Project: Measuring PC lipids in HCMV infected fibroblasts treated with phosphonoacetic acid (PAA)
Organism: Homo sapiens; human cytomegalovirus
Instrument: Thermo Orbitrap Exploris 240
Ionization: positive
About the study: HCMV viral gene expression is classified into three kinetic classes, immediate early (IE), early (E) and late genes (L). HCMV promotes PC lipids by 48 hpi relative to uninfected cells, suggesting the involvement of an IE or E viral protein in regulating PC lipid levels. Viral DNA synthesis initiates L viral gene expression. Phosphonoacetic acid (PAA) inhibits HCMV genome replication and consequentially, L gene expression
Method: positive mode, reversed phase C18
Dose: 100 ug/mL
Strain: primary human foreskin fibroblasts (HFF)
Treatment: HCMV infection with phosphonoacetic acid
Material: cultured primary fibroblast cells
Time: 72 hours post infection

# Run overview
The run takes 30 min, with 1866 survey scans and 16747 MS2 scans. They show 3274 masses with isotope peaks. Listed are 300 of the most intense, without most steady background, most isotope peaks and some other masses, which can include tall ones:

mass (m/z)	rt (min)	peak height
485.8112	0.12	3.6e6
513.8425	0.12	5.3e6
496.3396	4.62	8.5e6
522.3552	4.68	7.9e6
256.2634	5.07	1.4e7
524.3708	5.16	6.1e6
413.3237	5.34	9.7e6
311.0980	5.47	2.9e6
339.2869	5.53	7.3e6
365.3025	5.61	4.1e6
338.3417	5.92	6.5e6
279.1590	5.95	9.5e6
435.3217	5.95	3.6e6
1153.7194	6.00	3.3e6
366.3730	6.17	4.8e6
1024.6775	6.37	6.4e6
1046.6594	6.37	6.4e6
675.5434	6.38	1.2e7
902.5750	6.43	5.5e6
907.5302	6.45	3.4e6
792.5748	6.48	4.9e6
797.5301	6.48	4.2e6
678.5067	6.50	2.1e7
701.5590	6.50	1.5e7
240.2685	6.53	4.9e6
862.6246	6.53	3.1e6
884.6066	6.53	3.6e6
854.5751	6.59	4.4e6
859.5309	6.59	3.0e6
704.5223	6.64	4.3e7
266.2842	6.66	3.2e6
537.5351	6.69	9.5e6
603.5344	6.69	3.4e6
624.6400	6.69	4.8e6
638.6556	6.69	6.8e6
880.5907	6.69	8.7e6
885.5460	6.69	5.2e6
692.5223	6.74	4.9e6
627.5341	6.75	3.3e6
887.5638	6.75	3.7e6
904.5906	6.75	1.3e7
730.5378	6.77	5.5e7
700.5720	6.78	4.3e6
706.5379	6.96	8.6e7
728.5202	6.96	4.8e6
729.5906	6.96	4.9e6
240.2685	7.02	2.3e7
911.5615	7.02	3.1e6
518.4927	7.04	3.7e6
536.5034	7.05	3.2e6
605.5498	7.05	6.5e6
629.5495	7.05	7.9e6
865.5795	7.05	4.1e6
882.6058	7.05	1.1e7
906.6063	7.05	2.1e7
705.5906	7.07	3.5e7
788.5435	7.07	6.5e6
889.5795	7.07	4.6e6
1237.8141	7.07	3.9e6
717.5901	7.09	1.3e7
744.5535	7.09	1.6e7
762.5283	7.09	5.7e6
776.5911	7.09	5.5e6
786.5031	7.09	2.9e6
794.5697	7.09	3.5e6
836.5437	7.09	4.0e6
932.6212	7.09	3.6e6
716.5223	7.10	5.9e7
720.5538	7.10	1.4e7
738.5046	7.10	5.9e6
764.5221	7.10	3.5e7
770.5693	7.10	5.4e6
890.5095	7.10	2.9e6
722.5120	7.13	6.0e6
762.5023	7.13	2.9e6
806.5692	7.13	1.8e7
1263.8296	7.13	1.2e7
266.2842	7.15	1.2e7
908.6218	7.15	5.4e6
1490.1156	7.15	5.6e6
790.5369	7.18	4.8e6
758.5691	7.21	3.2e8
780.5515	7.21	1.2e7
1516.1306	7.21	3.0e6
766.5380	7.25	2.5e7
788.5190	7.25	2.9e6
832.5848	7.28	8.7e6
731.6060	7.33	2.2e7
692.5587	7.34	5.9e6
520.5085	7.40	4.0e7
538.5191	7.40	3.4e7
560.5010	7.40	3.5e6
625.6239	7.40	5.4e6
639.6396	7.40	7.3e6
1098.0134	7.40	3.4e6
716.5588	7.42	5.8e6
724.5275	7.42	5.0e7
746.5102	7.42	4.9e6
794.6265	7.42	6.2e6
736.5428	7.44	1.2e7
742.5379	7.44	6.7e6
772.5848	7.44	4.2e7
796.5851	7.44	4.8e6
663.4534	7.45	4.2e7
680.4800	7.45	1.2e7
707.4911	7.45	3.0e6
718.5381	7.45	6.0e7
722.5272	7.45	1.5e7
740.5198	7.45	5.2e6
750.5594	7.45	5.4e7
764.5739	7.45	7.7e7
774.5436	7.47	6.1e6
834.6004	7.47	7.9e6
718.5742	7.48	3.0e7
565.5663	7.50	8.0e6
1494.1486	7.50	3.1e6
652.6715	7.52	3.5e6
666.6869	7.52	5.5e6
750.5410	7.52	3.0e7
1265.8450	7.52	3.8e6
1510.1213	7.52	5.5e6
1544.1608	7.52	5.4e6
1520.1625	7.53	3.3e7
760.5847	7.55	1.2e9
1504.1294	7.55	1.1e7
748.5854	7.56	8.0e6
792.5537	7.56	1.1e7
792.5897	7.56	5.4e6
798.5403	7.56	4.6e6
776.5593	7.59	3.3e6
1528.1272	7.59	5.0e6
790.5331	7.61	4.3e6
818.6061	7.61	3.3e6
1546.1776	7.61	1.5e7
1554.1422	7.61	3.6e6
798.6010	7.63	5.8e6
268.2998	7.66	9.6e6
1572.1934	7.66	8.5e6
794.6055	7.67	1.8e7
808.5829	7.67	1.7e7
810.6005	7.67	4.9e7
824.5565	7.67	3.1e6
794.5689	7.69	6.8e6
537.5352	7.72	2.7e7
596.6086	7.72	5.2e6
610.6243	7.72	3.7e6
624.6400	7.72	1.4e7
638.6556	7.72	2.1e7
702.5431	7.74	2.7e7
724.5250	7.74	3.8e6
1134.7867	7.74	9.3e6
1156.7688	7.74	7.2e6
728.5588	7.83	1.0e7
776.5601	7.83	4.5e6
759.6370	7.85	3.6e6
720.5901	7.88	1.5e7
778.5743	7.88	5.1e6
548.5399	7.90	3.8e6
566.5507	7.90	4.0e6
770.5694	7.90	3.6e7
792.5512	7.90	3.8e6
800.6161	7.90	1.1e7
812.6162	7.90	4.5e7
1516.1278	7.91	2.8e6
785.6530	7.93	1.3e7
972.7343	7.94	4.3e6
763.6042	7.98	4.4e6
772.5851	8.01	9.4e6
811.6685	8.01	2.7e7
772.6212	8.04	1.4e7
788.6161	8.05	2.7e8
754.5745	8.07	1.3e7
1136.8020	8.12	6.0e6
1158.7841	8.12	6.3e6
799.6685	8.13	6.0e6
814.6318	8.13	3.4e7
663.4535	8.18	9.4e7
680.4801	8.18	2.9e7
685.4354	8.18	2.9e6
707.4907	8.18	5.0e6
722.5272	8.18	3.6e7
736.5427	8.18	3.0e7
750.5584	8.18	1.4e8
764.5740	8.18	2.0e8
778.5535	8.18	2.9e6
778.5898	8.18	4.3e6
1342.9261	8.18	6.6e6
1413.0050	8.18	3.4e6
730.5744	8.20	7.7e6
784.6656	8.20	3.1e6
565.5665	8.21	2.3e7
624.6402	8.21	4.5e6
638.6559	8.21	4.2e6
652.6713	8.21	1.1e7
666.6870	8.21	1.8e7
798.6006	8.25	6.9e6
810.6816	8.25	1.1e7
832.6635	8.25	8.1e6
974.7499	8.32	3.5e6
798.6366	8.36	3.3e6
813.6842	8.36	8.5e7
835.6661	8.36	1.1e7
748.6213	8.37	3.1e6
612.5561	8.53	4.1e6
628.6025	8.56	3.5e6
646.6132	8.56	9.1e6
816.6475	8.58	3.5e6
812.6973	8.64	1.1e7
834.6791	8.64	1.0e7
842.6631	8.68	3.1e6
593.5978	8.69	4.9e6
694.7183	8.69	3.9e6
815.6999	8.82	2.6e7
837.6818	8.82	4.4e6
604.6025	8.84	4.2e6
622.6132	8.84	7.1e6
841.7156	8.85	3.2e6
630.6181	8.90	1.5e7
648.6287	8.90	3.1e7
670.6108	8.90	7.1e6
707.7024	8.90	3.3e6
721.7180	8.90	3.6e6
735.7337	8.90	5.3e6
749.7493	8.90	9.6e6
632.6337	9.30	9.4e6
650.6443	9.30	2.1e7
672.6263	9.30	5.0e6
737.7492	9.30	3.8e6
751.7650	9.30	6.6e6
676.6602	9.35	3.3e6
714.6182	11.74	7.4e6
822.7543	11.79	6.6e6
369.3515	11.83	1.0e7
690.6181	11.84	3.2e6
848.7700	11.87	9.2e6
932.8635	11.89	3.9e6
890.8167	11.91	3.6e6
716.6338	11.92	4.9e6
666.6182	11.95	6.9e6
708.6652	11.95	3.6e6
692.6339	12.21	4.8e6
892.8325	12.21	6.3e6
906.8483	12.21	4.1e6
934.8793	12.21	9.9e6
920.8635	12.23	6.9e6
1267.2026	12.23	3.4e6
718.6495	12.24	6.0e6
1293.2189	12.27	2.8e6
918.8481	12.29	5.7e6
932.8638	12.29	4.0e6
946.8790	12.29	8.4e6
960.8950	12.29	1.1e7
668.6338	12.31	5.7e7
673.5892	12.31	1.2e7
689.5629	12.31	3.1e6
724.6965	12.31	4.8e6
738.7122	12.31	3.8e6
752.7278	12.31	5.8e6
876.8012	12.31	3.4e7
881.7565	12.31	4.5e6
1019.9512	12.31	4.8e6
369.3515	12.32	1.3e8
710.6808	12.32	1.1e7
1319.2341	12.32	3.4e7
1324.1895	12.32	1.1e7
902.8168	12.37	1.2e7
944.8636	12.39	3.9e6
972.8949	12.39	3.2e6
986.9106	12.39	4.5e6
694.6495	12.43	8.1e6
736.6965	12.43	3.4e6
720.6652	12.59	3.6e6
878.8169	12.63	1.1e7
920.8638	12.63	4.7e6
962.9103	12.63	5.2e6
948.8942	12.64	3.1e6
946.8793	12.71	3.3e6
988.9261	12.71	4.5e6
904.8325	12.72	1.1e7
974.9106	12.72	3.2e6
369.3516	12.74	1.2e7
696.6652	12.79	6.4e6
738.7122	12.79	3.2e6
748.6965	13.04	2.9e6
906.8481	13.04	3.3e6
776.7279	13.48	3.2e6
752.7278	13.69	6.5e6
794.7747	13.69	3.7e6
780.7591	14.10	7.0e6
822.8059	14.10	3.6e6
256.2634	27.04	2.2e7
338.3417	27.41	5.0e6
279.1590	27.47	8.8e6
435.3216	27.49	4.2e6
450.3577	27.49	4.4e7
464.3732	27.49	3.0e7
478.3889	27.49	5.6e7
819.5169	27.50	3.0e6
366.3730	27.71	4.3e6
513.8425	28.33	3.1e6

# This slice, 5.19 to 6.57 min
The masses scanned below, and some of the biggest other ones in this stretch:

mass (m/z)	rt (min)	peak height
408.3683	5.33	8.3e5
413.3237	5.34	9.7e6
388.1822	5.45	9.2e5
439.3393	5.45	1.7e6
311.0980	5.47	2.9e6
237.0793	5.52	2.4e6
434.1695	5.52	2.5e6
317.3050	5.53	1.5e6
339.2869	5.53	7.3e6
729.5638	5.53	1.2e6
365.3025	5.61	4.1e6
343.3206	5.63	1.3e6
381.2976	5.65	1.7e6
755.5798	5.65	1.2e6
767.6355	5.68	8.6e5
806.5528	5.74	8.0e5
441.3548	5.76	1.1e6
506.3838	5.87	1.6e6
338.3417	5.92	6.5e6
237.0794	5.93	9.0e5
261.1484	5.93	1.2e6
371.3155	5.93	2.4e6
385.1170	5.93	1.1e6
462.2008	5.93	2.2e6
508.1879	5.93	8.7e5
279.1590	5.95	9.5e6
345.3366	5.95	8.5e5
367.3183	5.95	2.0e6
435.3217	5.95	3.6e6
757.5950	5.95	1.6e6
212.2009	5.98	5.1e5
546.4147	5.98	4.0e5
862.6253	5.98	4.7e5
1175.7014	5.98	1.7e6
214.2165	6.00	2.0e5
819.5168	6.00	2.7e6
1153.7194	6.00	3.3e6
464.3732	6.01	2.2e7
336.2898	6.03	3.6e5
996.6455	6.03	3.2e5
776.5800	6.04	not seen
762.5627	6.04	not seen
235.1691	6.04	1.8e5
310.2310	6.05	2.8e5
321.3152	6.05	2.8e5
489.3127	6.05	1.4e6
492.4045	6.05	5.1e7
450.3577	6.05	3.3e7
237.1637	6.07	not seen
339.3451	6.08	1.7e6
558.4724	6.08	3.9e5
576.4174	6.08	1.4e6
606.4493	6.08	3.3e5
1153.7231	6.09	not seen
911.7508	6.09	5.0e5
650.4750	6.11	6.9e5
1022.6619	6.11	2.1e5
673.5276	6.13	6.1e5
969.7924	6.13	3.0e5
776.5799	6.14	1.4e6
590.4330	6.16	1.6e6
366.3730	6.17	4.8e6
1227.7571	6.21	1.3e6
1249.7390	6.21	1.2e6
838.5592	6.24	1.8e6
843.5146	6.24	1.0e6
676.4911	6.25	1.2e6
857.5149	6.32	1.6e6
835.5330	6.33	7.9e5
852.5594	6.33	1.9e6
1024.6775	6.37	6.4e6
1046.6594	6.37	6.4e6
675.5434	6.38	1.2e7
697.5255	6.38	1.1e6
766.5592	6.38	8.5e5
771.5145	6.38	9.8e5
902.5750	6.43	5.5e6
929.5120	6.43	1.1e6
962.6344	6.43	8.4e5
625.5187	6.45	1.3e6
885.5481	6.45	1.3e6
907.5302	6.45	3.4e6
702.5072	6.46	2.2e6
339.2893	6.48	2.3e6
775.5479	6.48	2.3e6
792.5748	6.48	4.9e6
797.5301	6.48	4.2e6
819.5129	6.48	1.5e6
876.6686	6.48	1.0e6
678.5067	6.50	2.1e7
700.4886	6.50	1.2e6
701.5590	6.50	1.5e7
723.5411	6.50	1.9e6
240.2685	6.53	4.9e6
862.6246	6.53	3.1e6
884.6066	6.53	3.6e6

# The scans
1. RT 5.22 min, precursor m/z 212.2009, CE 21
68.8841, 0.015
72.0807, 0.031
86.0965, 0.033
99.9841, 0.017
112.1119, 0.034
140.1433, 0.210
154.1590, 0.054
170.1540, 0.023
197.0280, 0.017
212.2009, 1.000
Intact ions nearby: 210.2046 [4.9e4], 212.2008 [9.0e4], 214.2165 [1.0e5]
Ion formula C13H26NO+; adduct and structure open. (p = 0.99).
Peaks: m/z 212.2009 precursor; m/z 170.1540 C10H20NO+ (C3H6 lost); m/z 154.1590 C10H20N+ (C3H6O lost); m/z 140.1433 C9H18N+ (C4H8O lost); m/z 112.1119 C7H14N+; m/z 86.0965 C5H12N+; m/z 72.0807 C4H10N+

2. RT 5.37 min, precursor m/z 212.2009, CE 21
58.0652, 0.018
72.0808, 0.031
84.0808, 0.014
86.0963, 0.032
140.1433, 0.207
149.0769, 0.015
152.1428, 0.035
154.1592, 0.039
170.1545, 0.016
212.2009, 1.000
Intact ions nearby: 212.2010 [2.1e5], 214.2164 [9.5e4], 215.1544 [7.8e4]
Ion formula C13H26NO+; adduct and structure open. (p = 0.99).
Peaks: m/z 212.2009 precursor; m/z 170.1545 C10H20NO+ (C3H6 lost); m/z 154.1592 C10H20N+ (C3H6O lost); m/z 152.1428 C10H18N+ (C3H8O lost); m/z 140.1433 C9H18N+ (C4H8O lost); m/z 86.0963 C5H12N+; m/z 84.0808 C5H10N+; m/z 72.0808 C4H10N+; m/z 58.0652 C3H8N+

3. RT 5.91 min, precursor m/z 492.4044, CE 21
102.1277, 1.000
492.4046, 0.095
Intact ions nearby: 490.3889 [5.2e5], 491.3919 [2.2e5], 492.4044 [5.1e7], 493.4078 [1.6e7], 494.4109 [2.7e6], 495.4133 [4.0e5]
Tentative composition C30H54NO4+. (p = 0.70)

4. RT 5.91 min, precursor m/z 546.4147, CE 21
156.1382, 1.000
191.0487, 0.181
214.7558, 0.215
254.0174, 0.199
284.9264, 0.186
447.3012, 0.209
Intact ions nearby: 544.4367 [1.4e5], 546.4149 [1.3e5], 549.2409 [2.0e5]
Candidate ion formulas, none certain: C33H56NO5+, score 0.34. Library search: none.

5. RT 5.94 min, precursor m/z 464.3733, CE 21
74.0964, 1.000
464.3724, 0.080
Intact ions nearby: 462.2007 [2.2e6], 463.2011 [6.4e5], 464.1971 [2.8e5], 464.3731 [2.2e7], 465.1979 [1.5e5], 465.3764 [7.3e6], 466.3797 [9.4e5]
Tentative composition C28H50NO4+. (p = 0.78).
Peaks: m/z 464.3724 precursor; m/z 74.0964 C4H12N+

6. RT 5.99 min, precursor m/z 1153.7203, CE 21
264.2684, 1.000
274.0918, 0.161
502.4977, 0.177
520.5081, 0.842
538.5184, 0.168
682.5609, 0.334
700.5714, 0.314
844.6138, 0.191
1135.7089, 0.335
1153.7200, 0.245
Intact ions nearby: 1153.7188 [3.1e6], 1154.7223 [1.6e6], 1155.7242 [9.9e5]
[M+H]+ of C57H104N2O21; a weak lead is GM3 d18:1/16:0, CCCCCCCCCCCCCC=CC(O)C(COC1OC(CO)C(OC2OC(CO)C(O)C(OC3(C(=O)O)CC(O)C(NC(C)=O)C(C(O)C(O)CO)O3)C2O)C(O)C1O)NC(=O)CCCCCCCCCCCCCCC or something close to it. (p = 0.57).
Peaks: m/z 1153.7200 precursor; m/z 1135.7089 C57H103N2O20+ (H2O lost); m/z 844.6138 C46H86NO12+; m/z 700.5714 C40H78NO8+; m/z 682.5609 C40H76NO7+; m/z 502.4977 C34H64NO+; m/z 274.0918 C11H16NO7+; m/z 264.2684 C18H34N+

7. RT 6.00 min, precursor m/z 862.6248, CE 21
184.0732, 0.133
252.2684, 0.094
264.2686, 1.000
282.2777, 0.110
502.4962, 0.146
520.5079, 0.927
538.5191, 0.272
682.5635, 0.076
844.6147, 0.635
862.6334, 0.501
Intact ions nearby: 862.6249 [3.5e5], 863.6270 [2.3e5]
Lipid Hex2Cer 18:1;O2/16:0 (C46H87NO13, [M+H]+), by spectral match.
Peaks: m/z 862.6334 precursor; m/z 682.5635 C40H76NO7+; m/z 538.5191 C34H68NO3+; m/z 520.5079 C34H66NO2+; m/z 264.2686 C18H34N+; m/z 252.2684 C17H34N+

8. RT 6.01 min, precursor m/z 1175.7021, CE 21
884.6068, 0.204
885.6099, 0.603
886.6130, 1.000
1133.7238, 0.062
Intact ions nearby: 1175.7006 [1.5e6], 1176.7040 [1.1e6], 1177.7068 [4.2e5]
Comes out with scan 6, and the two masses fit one molecule, C57H104N2O21, as [M+H]+ there and [M+Na]+ here. [M+Na]+ of C57H104N2O21; a weak lead is GM3 d18:1/16:0, CCCCCCCCCCCCCC=CC(O)C(COC1OC(CO)C(OC2OC(CO)C(O)C(OC3(C(=O)O)CC(O)C(NC(C)=O)C(C(O)C(O)CO)O3)C2O)C(O)C1O)NC(=O)CCCCCCCCCCCCCCC or something close to it. This ion alone may not settle the call. (p = 0.53)

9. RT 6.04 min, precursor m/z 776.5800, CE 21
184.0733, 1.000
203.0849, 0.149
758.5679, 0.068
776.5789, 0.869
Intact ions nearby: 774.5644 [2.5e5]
Tentatively the lipid PC O-34:2;O2 (C42H82NO9P, [M+H]+). (p = 0.67).
Peaks: m/z 776.5789 precursor; m/z 758.5679 C42H81NO8P+ (H2O lost); m/z 203.0849 C16H11+; m/z 184.0733 C5H15NO4P+

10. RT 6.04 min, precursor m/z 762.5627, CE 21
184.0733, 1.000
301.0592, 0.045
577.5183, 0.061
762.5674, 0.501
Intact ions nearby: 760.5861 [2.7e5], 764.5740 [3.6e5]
Tentatively the lipid PC 33:1;O (C41H80NO9P, [M+H]+). (p = 0.79).
Peaks: m/z 762.5674 precursor; m/z 577.5183 C37H69O4+; m/z 184.0733 C5H15NO4P+

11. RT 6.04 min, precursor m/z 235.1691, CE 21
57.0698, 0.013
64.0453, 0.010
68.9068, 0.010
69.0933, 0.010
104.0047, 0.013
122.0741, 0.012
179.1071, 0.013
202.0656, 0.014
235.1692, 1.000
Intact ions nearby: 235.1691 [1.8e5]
Tentative composition C15H23O2+.

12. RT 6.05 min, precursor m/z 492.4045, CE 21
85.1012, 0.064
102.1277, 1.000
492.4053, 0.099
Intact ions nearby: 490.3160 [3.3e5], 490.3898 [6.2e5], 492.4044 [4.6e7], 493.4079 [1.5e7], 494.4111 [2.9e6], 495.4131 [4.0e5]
Tentative composition C30H54NO4+. (p = 0.51).
Peaks: m/z 492.4053 precursor; m/z 102.1277 C6H16N+; m/z 85.1012 C6H13+

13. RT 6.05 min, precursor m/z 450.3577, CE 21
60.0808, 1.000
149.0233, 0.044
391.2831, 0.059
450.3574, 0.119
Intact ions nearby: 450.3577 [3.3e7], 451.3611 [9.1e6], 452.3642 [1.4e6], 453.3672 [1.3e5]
Ion formula C27H48NO4+; adduct and structure open. (p = 0.97).
Peaks: m/z 450.3574 precursor; m/z 391.2831 C24H39O4+ (C3H9N lost); m/z 149.0233 C8H5O3+; m/z 60.0808 C3H10N+

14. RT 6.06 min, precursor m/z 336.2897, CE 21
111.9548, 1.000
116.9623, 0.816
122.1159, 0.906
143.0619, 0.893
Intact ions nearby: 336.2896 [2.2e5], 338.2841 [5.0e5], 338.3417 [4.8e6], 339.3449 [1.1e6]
Tentative composition C21H38NO2+. Some main peaks are unassigned, so the spectrum may be mixed.

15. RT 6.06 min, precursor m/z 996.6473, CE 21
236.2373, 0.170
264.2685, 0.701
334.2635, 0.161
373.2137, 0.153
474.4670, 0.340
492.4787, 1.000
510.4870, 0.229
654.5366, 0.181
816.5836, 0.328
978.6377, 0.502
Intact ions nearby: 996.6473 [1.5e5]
[M+H]+ of C50H93NO18; a weak lead is iGb3Cer d18:1/14:0, CCCCCCCCCCCCCC=CC(O)C(COC1OC(CO)C(OC2OC(CO)C(O)C(OC3OC(CO)C(O)C(O)C3O)C2O)C(O)C1O)NC(=O)CCCCCCCCCCCCC or something close to it. (p = 0.52).
Ranked candidates for C50H93NO18 [M+H]+: iGb3Cer d18:1/14:0, CCCCCCCCCCCCCC=CC(O)C(COC1OC(CO)C(OC2OC(CO)C(O)C(OC3OC(CO)C(O)C(O)C3O)C2O)C(O)C1O)NC(=O)CCCCCCCCCCCCC, p=0.14; CCCCCCCCCCCCCC=CC(O)C(COC1OC(CO)C(OC2OC(CO)C(OC3OC(CO)C(O)C(O)C3O)C(O)C2O)C(O)C1O)NC(=O)CCCCCCCCCCCCC, p=0.08; other, p=0.78
Peaks: m/z 978.6377 C50H92NO17+ (H2O lost); m/z 816.5836 C44H82NO12+; m/z 510.4870 C32H64NO3+; m/z 492.4787 C32H62NO2+; m/z 474.4670 C32H60NO+; m/z 264.2685 C18H34N+; m/z 236.2373 C16H30N+

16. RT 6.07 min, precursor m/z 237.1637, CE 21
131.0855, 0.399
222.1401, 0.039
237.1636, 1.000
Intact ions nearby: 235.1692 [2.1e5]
Ion formula C18H21+; adduct and structure open. (p = 0.98).
Peaks: m/z 237.1636 precursor; m/z 131.0855 C10H11+

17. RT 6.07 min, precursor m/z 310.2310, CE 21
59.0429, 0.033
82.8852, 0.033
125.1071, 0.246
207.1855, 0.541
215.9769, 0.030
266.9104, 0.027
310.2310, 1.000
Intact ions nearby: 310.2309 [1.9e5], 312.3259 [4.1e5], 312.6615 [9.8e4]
[M+H]+ of C17H31N3S; best candidate, uncertain: N,N'-dicyclohexylthiomorpholine-4-carboximidamide, C1CCC(N=C(NC2CCCCC2)N2CCSCC2)CC1. This scan alone may not settle the call. (p = 0.52).
Ranked candidates for C17H31N3S [M+H]+: N,N'-dicyclohexylthiomorpholine-4-carboximidamide, C1CCC(N=C(NC2CCCCC2)N2CCSCC2)CC1, p=0.52; other, p=0.48
Peaks: m/z 310.2310 precursor; m/z 207.1855 C13H23N2+; m/z 125.1071 C7H13N2+

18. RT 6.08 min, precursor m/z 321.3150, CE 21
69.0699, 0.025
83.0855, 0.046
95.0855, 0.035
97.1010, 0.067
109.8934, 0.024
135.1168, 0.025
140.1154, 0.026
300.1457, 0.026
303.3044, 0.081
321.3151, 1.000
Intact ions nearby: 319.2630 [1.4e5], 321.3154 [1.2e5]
Ion formula C22H41O+; adduct and structure open. (p = 0.99).
Peaks: m/z 321.3151 precursor; m/z 303.3044 C22H39+ (H2O lost); m/z 135.1168 C10H15+; m/z 97.1010 C7H13+; m/z 95.0855 C7H11+; m/z 83.0855 C6H11+; m/z 69.0699 C5H9+

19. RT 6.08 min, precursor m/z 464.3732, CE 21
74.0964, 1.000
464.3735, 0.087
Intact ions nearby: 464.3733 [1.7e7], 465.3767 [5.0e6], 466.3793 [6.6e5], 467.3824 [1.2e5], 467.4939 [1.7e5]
Tentative composition C28H50NO4+. (p = 0.71).
Peaks: m/z 464.3735 precursor; m/z 74.0964 C4H12N+

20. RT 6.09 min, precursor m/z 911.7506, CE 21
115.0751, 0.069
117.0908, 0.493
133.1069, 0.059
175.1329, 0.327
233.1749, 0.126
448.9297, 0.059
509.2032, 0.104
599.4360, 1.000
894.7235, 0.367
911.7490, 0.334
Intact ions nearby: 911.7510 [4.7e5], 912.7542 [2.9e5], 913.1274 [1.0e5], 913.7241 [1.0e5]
Neutral losses: NH3 to 894.7235. No formula scored well. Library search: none.

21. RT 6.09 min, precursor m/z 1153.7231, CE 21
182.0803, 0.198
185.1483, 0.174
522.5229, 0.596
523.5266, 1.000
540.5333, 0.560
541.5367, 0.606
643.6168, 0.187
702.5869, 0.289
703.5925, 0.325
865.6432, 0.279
Ion formula C57H105N2O21+; adduct and structure open. This scan alone may not settle the call. Some main peaks are unassigned, so the spectrum may be mixed.

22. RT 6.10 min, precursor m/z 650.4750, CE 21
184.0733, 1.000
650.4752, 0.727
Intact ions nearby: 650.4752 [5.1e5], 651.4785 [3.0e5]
Likely formula C34H68NO8P ([M+H]+, ion C34H69NO8P+). (p = 0.82).
Peaks: m/z 650.4752 precursor; m/z 184.0733 C5H15NO4P+

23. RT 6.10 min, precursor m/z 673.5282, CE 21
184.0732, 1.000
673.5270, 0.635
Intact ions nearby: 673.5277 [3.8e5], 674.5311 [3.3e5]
Likely formula C37H73N2O6P ([M+H]+, ion C37H74N2O6P+). (p = 0.82). Class: Sphingolipids.
Peaks: m/z 673.5270 precursor; m/z 184.0732 C5H15NO4P+

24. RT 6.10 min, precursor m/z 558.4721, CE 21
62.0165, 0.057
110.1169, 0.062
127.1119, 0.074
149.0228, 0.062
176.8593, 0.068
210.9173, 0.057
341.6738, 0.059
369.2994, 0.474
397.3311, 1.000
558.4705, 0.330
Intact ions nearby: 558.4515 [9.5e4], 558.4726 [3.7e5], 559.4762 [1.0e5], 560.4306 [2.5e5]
Tentative composition C32H64NO6+.
Peaks: m/z 558.4705 precursor; m/z 397.3311 C24H45O4+; m/z 369.2994 C22H41O4+; m/z 149.0228 C8H5O3+; m/z 127.1119 C8H15O+

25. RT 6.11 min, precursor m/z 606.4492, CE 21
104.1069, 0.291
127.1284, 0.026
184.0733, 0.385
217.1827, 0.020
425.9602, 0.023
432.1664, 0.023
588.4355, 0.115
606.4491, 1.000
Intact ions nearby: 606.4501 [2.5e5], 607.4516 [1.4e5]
Fragments are those of a lysophosphatidylcholine. Mass fits LPC 24:1, C32H64NO7P, as [M+H]+.
Peaks: m/z 606.4491 precursor; m/z 184.0733 C5H15NO4P+; m/z 104.1069 C5H14NO+

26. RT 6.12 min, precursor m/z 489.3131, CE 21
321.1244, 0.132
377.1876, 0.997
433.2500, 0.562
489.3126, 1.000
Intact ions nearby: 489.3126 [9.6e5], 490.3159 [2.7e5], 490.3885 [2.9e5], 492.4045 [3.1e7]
Likely formula C29H45O4P ([M+H]+, ion C29H46O4P+). (p = 0.92).
Ranked candidates for C29H45O4P [M+H]+: bis(2,4-ditert-butylphenyl) methyl phosphate, COP(=O)(Oc1ccc(C(C)(C)C)cc1C(C)(C)C)Oc1ccc(C(C)(C)C)cc1C(C)(C)C, p=0.21; other, p=0.79
Peaks: m/z 489.3126 precursor; m/z 433.2500 C25H38O4P+ (C4H8 lost); m/z 377.1876 C21H30O4P+; m/z 321.1244 C17H22O4P+

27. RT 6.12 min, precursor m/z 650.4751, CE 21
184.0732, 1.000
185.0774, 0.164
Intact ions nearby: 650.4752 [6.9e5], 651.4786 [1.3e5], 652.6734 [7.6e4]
phosphatidylcholine; PC 26:0; C34H68NO8P; [M+H]+.
Peaks: m/z 184.0732 C5H15NO4P+

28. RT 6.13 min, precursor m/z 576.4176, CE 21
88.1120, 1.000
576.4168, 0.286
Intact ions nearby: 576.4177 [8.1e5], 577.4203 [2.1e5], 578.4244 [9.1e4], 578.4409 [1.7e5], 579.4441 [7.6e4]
Candidate ion formulas, none certain: C34H59NO4P+, score 0.33. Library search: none.

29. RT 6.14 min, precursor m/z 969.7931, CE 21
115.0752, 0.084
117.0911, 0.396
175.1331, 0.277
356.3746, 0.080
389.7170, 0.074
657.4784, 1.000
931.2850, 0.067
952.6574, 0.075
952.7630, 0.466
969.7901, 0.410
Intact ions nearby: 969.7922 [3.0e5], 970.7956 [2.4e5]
No formula scored well. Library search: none.

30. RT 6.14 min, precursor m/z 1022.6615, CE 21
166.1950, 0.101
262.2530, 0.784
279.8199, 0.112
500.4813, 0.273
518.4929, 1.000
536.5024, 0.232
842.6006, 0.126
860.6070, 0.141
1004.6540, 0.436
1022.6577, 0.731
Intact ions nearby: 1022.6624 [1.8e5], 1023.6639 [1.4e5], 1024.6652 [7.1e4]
[M+H]+ of C52H95NO18; a weak lead is CCCCCCCCCC=CCCC=CC(O)C(COC1OC(CO)C(OC2OC(CO)C(OC3OC(CO)C(O)C(O)C3O)C(O)C2O)C(O)C1O)NC(=O)CCCCCCCCCCCCCCC or something close to it. (p = 0.52). Class: Sphingolipids.
Ranked candidates for C52H95NO18 [M+H]+: CCCCCCCCCC=CCCC=CC(O)C(COC1OC(CO)C(OC2OC(CO)C(OC3OC(CO)C(O)C(O)C3O)C(O)C2O)C(O)C1O)NC(=O)CCCCCCCCCCCCCCC, p=0.31; CCCCCCCCCCCCCCCCCCCCCCCC=CCCC=CC(O)C(COC1OC(CO)C(OC2OC(CO)C(OC3OC(CO)C(O)C(O)C3O)C(O)C2O)C(O)C1O)NC(C)=O, p=0.05; CCCCCCCCCCCCCCCCCCCCCCC=CCCC=CC(O)C(COC1OC(CO)C(OC2OC(CO)C(OC3OC(CO)C(O)C(O)C3O)C(O)C2O)C(O)C1O)NC(=O)CC, p=0.04; other, p=0.60
Peaks: m/z 1022.6577 precursor; m/z 1004.6540 C52H94NO17+ (H2O lost); m/z 842.6006 C46H84NO12+; m/z 518.4929 C34H64NO2+; m/z 500.4813 C34H62NO+; m/z 262.2530 C18H32N+

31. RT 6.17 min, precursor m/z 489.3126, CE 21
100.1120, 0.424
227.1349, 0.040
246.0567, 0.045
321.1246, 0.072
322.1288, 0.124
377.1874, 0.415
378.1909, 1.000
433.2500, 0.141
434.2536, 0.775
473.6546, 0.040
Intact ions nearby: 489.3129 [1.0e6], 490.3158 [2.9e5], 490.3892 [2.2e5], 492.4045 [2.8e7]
Ion formula C29H46O4P+; adduct and structure open. This scan alone may not settle the call. Some main peaks are unassigned, so the spectrum may be mixed.

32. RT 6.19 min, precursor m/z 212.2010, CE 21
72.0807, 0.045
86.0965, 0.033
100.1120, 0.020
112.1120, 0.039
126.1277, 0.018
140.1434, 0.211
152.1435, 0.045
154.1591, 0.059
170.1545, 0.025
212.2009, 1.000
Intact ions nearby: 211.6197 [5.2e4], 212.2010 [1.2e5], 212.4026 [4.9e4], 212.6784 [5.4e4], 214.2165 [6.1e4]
Ion formula C13H26NO+; adduct and structure open. (p = 0.99).
Peaks: m/z 212.2009 precursor; m/z 170.1545 C10H20NO+ (C3H6 lost); m/z 154.1591 C10H20N+ (C3H6O lost); m/z 152.1435 C10H18N+ (C3H8O lost); m/z 140.1434 C9H18N+ (C4H8O lost); m/z 126.1277 C8H16N+ (C5H10O lost); m/z 112.1120 C7H14N+; m/z 100.1120 C6H14N+; m/z 86.0965 C5H12N+; m/z 72.0807 C4H10N+

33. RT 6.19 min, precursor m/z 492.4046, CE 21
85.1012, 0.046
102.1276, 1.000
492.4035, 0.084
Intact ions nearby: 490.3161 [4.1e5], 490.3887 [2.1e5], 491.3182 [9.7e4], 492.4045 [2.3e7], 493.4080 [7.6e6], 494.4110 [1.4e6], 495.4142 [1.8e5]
[M+H]+ of C30H53NO4; best candidate, uncertain: CCCCCCNC(=O)CCC(C)C1CCC2C3C(O)CC4CC(O)CCC4(C)C3CC(O)C12C. (p = 0.51).
Ranked candidates for C30H53NO4 [M+H]+: CCCCCCNC(=O)CCC(C)C1CCC2C3C(O)CC4CC(O)CCC4(C)C3CC(O)C12C, p=0.51; CCCCCCNC(=O)CCC(C)C1CCC2C3C(O)C(O)C4CC(O)CCC4(C)C3CCC12C (in silico), p=0.04; other, p=0.45
Peaks: m/z 492.4035 precursor; m/z 102.1276 C6H16N+; m/z 85.1012 C6H13+

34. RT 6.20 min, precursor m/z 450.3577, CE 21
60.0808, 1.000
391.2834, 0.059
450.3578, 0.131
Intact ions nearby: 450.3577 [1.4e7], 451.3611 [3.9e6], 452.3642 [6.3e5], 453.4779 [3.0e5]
Ion formula C27H48NO4+; adduct and structure open. (p = 0.97).
Peaks: m/z 450.3578 precursor; m/z 391.2834 C24H39O4+ (C3H9N lost); m/z 60.0808 C3H10N+

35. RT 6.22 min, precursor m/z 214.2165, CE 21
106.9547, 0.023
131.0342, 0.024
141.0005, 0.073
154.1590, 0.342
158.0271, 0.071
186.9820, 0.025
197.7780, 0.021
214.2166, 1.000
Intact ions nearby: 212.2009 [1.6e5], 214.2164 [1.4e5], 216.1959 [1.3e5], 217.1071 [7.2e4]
Tentative composition C13H28NO+. The call may need more than this one scan. (p = 0.84).
Peaks: m/z 214.2166 precursor; m/z 154.1590 C10H20N+ (C3H8O lost)

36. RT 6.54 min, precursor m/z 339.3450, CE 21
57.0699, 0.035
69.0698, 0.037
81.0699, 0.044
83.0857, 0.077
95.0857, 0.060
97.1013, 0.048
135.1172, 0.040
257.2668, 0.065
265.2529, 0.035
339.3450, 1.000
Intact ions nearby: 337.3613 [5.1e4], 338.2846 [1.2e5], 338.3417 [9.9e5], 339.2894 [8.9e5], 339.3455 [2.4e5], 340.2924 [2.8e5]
Tentatively the lipid FA 22:1 amide (C22H43NO, [M+H]+). What was isolated is the M+1 isotope of that ion. (p = 0.54) The spectrum may be mixed.

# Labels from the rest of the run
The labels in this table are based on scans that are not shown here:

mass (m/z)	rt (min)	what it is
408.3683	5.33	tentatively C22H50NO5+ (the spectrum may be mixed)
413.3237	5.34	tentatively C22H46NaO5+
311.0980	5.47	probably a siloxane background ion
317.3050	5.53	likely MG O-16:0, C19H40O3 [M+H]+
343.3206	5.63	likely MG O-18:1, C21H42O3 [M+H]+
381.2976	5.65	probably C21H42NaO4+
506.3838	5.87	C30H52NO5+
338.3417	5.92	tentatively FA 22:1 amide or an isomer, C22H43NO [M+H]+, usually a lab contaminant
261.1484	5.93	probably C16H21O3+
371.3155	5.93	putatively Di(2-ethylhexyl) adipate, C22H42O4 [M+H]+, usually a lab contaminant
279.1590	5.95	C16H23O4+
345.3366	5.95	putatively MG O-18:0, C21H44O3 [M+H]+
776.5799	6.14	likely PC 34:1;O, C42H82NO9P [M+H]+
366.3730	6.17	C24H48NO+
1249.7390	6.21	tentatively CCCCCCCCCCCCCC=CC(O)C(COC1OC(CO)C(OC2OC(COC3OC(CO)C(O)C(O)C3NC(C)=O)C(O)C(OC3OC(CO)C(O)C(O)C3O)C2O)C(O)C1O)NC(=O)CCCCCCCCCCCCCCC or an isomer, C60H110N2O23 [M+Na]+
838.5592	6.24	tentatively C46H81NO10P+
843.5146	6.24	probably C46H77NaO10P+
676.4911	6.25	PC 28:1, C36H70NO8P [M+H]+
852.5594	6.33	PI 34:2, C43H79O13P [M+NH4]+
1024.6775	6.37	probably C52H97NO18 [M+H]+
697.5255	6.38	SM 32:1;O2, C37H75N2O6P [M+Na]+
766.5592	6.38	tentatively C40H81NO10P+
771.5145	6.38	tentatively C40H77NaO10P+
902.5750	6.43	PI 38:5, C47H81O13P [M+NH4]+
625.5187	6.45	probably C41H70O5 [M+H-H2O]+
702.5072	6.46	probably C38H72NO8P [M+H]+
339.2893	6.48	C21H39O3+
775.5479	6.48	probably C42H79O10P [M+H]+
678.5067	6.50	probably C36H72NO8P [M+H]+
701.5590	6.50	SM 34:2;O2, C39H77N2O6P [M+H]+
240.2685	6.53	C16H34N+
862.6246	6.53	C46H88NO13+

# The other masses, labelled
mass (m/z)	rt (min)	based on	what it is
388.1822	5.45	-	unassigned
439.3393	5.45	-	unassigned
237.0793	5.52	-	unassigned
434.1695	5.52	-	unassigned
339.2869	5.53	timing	probably [M+Na]+ of the molecule that gives 317.3050 (likely MG O-16:0)
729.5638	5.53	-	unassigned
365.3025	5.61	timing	probably [M+Na]+ of the molecule that gives 343.3206 (likely MG O-18:1)
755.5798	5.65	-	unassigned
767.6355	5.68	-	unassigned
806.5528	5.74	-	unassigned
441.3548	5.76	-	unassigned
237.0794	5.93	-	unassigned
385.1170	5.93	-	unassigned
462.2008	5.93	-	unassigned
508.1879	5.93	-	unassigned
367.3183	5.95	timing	probably [M+Na]+ of the molecule that gives 345.3366 (putatively MG O-18:0)
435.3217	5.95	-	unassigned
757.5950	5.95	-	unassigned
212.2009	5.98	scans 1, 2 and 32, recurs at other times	C13H26NO+ (perhaps background, or a peak's tail)
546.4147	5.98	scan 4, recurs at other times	unassigned (perhaps background, or a peak's tail)
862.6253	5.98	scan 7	putatively Hex2Cer 18:1;O2/16:0, C46H87NO13 [M+H]+
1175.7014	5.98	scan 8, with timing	probably [M+Na]+ of the molecule that gives 1153.7194 (tentatively GM3 d18:1/16:0 or an isomer)
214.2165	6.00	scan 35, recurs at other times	tentatively C13H28NO+ (perhaps background, or a peak's tail)
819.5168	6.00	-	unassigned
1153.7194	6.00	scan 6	tentatively GM3 d18:1/16:0 or an isomer, C57H104N2O21 [M+H]+
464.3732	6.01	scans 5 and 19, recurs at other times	tentatively C28H50NO4+ (perhaps background, or a peak's tail)
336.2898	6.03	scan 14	tentatively C21H38NO2+ (the spectrum may be mixed)
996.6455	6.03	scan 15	tentatively iGb3Cer d18:1/14:0 or an isomer, C50H93NO18 [M+H]+
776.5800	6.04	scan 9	tentatively PC O-34:2;O2, C42H82NO9P [M+H]+ (not in the survey scan, so doubtful)
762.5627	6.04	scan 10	tentatively PC 33:1;O, C41H80NO9P [M+H]+ (not in the survey scan, so doubtful)
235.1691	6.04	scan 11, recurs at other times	tentatively C15H23O2+ (perhaps background, or a peak's tail)
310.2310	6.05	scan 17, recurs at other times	tentatively N,N'-dicyclohexylthiomorpholine-4-carboximidamide, C17H31N3S [M+H]+ (perhaps background, or a peak's tail)
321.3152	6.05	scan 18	C22H41O+
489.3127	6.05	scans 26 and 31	probably C29H45O4P [M+H]+
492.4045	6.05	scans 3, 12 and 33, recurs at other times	tentatively CCCCCCNC(=O)CCC(C)C1CCC2C3C(O)CC4CC(O)CCC4(C)C3CC(O)C12C, C30H53NO4 [M+H]+ (perhaps background, or a peak's tail)
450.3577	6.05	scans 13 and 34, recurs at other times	C27H48NO4+ (perhaps background, or a peak's tail)
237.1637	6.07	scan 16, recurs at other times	C18H21+ (not in the survey scan, so doubtful) (perhaps background, or a peak's tail)
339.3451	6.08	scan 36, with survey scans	probably an isotope peak of 338.3417
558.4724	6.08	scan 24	tentatively C32H64NO6+
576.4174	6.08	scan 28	unassigned
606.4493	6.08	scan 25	LPC 24:1, C32H64NO7P [M+H]+
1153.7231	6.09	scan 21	probably C57H105N2O21+ (the spectrum may be mixed) (not in the survey scan, so doubtful)
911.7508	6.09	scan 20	unassigned
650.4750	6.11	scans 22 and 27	PC 26:0, C34H68NO8P [M+H]+
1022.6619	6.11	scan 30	tentatively CCCCCCCCCC=CCCC=CC(O)C(COC1OC(CO)C(OC2OC(CO)C(OC3OC(CO)C(O)C(O)C3O)C(O)C2O)C(O)C1O)NC(=O)CCCCCCCCCCCCCCC or an isomer, C52H95NO18 [M+H]+
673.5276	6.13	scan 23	probably C37H73N2O6P [M+H]+
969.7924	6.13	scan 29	unassigned
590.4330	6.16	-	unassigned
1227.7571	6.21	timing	probably [M+H]+ of the molecule that gives 1249.7390 (C60H110N2O23)
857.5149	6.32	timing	probably [M+Na]+ of the molecule that gives 852.5594 (PI 34:2)
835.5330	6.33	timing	probably [M+H]+ of the molecule that gives 852.5594 (PI 34:2)
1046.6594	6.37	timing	probably [M+Na]+ of the molecule that gives 1024.6775 (C52H97NO18)
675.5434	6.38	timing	probably [M+H]+ of the molecule that gives 697.5255 (SM 32:1;O2)
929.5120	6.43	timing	probably [M+2Na-H]+ of the molecule that gives 902.5750 (PI 38:5)
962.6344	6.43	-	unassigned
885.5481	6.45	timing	probably [M+H]+ of the molecule that gives 902.5750 (PI 38:5)
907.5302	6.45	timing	probably [M+Na]+ of the molecule that gives 902.5750 (PI 38:5)
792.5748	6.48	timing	probably [M+NH4]+ of the molecule that gives 775.5479 (C42H79O10P)
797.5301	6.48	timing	probably [M+Na]+ of the molecule that gives 775.5479 (C42H79O10P)
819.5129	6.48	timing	probably [M+2Na-H]+ of the molecule that gives 775.5479 (C42H79O10P)
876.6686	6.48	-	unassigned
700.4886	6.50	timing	probably [M+Na]+ of the molecule that gives 678.5067 (C36H72NO8P)
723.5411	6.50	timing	probably [M+Na]+ of the molecule that gives 701.5590 (SM 34:2;O2)
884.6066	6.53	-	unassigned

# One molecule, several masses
- At 5.53 min, 2 masses probably come from one molecule, likely MG O-16:0 (C19H40O3): 317.3050 [M+H]+ and 339.2869 [M+Na]+.
- At 5.63 min, 2 masses probably come from one molecule, likely MG O-18:1 (C21H42O3): 343.3206 [M+H]+ and 365.3025 [M+Na]+.
- At 5.95 min, 2 masses probably come from one molecule, putatively MG O-18:0 (C21H44O3): 345.3366 [M+H]+ and 367.3183 [M+Na]+.
- At 6.00 min, 2 masses probably come from one molecule, tentatively GM3 d18:1/16:0 or an isomer (C57H104N2O21): 1153.7194 [M+H]+ and 1175.7014 [M+Na]+.
- At 6.21 min, 2 masses probably come from one molecule, tentatively CCCCCCCCCCCCCC=CC(O)C(COC1OC(CO)C(OC2OC(COC3OC(CO)C(O)C(O)C3NC(C)=O)C(O)C(OC3OC(CO)C(O)C(O)C3O)C2O)C(O)C1O)NC(=O)CCCCCCCCCCCCCCC or an isomer (C60H110N2O23): 1249.7390 [M+Na]+ and 1227.7571 [M+H]+.
- At 6.33 min, 3 masses probably come from one molecule, PI 34:2 (C43H79O13P): 852.5594 [M+NH4]+, 835.5330 [M+H]+ and 857.5149 [M+Na]+.
- At 6.37 min, 2 masses probably come from one molecule, C52H97NO18: 1024.6775 [M+H]+ and 1046.6594 [M+Na]+.
- At 6.38 min, 2 masses probably come from one molecule, SM 32:1;O2 (C37H75N2O6P): 697.5255 [M+Na]+ and 675.5434 [M+H]+.
- At 6.43 min, 4 masses probably come from one molecule, PI 38:5 (C47H81O13P): 902.5750 [M+NH4]+, 885.5481 [M+H]+, 907.5302 [M+Na]+ and 929.5120 [M+2Na-H]+.
- At 6.48 min, 4 masses probably come from one molecule, C42H79O10P: 775.5479 [M+H]+, 797.5301 [M+Na]+, 792.5748 [M+NH4]+ and 819.5129 [M+2Na-H]+.
- At 6.50 min, 2 masses probably come from one molecule, SM 34:2;O2 (C39H77N2O6P): 701.5590 [M+H]+ and 723.5411 [M+Na]+.
- At 6.50 min, 2 masses probably come from one molecule, C36H72NO8P: 678.5067 [M+H]+ and 700.4886 [M+Na]+.